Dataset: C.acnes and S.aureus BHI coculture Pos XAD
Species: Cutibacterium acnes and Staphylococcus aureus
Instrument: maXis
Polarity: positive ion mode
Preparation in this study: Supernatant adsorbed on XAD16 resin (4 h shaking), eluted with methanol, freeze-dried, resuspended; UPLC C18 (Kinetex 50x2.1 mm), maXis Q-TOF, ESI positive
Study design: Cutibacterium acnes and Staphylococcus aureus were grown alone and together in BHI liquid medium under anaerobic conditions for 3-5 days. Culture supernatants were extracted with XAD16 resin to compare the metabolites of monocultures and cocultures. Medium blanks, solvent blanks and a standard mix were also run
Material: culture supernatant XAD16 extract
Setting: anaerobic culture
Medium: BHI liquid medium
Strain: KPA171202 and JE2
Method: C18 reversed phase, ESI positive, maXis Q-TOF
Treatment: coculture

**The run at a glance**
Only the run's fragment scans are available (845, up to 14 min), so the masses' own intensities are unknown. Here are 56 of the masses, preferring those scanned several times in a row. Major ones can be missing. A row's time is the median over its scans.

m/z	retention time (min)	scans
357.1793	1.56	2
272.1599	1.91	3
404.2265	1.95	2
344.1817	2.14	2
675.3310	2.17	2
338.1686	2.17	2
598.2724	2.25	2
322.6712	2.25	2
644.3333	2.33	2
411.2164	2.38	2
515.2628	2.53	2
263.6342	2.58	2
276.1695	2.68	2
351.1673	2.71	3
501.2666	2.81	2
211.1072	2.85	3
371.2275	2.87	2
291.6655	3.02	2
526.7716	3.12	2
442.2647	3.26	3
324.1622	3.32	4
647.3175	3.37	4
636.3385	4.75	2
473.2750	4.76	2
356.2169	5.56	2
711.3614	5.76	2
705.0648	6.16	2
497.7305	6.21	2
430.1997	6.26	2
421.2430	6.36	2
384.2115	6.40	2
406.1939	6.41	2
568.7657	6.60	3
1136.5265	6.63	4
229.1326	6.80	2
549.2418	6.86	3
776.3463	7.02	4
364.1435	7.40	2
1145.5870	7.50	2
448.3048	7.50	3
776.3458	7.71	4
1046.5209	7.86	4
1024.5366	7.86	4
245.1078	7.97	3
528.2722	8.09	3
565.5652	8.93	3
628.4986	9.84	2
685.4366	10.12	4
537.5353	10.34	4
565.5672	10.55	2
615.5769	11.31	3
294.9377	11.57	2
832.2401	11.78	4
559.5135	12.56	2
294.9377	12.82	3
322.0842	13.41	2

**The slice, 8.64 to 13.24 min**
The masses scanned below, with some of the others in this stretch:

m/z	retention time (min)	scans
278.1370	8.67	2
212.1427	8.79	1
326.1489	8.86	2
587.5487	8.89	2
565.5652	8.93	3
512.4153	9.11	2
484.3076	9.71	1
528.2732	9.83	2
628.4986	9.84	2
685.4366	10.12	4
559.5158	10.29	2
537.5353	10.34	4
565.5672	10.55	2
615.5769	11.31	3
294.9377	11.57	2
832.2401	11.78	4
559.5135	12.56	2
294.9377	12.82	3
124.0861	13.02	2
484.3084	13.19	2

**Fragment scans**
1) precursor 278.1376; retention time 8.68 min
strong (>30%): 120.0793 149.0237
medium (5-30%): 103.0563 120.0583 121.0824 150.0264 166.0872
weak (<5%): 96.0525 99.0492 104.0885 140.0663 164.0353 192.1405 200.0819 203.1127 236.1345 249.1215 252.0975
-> Ion C15H20NO4+, likely [M+H]+ of C15H19NO4; structure open. (p = 0.82). Class: Carboxylic acids and derivatives. This scan alone may not settle the call.
Peak formulas, by exact mass: 120.0793 C8H10N+; 149.0237 C8H5O3+

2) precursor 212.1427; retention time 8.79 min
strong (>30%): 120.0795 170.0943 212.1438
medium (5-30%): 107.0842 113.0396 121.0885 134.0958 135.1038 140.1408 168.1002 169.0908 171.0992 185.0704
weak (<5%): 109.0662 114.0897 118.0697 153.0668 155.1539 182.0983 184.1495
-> [M+H]+ of C15H17N; best candidate, uncertain: N-phenyl-4-propan-2-ylaniline, CC(C)c1ccc(Nc2ccccc2)cc1. (p = 0.51). Class: Benzene and substituted derivatives. This scan alone may not settle the call.
Possible structures for C15H17N [M+H]+ (probability): N-phenyl-4-propan-2-ylaniline, CC(C)c1ccc(Nc2ccccc2)cc1: 0.51; something else: 0.49
Peak formulas, by exact mass: 107.0842 C8H11+; 120.0795 C8H10N+ loss of C7H8; 134.0958 C9H12N+ loss of C6H6; 135.1038 C9H13N+•; 212.1438 precursor

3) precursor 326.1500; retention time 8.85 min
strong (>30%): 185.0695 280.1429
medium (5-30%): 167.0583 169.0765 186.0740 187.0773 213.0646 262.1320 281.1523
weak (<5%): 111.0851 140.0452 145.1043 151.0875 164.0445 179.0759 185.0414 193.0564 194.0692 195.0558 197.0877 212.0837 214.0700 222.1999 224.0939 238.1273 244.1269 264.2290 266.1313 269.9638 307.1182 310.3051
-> Tentatively CC(C)CC(NC(=O)c1cc2c(cn1)[nH]c1ccccc12)C(=O)O or a related isomer (C18H19N3O3, [M+H]+). (p = 0.50). Class: Carboxylic acids and derivatives.
Peak formulas, by exact mass: 185.0695 C11H9N2O+; 213.0646 C12H9N2O2+; 262.1320 C17H16N3+ loss of CH2O2 + H2O; 280.1429 C17H18N3O+ loss of CH2O2; 281.1523 C17H19N3O+•

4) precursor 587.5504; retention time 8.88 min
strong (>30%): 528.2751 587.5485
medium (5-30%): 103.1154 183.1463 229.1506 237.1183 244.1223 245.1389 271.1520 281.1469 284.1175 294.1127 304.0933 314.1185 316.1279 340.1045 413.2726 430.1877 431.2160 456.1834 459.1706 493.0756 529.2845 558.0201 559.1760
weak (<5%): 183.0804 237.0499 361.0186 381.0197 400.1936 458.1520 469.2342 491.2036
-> The ion is C36H72N2NaO2+. Another ion of the same compound would help confirm this.

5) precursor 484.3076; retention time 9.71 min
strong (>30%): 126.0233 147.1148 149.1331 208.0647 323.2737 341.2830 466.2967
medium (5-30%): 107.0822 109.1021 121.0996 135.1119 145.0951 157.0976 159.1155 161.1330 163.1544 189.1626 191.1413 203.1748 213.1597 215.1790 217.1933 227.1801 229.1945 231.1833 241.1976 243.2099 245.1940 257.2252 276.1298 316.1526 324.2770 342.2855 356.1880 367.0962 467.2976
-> [M+H]+ of C26H45NO5S: Taurolithocholic acid, CC(CCC(=O)NCCS(=O)(=O)O)C1CCC2C3CCC4CC(O)CCC4(C)C3CCC12C, or an isomer much like it.

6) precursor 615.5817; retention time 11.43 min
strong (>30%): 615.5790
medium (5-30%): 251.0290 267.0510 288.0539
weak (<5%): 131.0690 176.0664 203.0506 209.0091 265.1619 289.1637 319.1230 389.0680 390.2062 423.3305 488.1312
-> Ion formula probably C38H76N2NaO2+. Another ion of the same compound would help confirm this.

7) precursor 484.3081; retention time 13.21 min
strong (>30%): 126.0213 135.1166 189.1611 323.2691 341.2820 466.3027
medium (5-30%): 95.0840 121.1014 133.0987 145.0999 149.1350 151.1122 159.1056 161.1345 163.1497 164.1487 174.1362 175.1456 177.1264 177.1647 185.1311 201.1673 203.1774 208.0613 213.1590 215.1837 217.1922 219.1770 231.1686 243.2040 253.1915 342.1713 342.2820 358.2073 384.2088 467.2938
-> Low-mass fragments fit 151.1122 C10H15O+, 145.0999 C11H13+, 135.1166 C10H15+, 121.1014 C9H13+.

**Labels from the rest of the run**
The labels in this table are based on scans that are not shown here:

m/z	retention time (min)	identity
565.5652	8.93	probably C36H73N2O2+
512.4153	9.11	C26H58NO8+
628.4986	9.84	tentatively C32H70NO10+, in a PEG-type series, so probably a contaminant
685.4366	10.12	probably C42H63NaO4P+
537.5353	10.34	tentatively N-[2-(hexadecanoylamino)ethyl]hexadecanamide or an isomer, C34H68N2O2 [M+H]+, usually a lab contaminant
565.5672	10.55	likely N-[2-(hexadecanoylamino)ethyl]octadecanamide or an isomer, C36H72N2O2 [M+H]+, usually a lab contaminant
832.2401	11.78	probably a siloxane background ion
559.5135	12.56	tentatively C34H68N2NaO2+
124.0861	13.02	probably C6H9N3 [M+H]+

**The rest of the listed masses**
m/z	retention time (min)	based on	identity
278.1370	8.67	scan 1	probably C15H19NO4 [M+H]+
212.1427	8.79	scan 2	tentatively N-phenyl-4-propan-2-ylaniline, C15H17N [M+H]+, usually a lab contaminant
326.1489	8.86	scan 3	tentatively CC(C)CC(NC(=O)c1cc2c(cn1)[nH]c1ccccc12)C(=O)O or an isomer, C18H19N3O3 [M+H]+
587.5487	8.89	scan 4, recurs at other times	probably C36H72N2NaO2+ (perhaps background, or a peak's tail)
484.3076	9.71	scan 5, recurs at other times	likely Taurolithocholic acid or an isomer, C26H45NO5S [M+H]+ (perhaps background, or a peak's tail)
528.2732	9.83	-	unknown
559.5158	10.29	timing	probably [M+Na]+ of the molecule that gives 537.5353 (tentatively N-[2-(hexadecanoylamino)ethyl]hexadecanamide or an isomer), usually a lab contaminant
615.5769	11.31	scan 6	tentatively C38H76N2NaO2+
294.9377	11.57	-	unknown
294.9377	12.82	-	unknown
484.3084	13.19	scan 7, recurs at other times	unknown (perhaps background, or a peak's tail)

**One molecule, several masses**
- At 10.34 min, 2 masses probably come from one molecule, tentatively N-[2-(hexadecanoylamino)ethyl]hexadecanamide or an isomer (C34H68N2O2), usually a lab contaminant: 537.5353 [M+H]+ and 559.5158 [M+Na]+.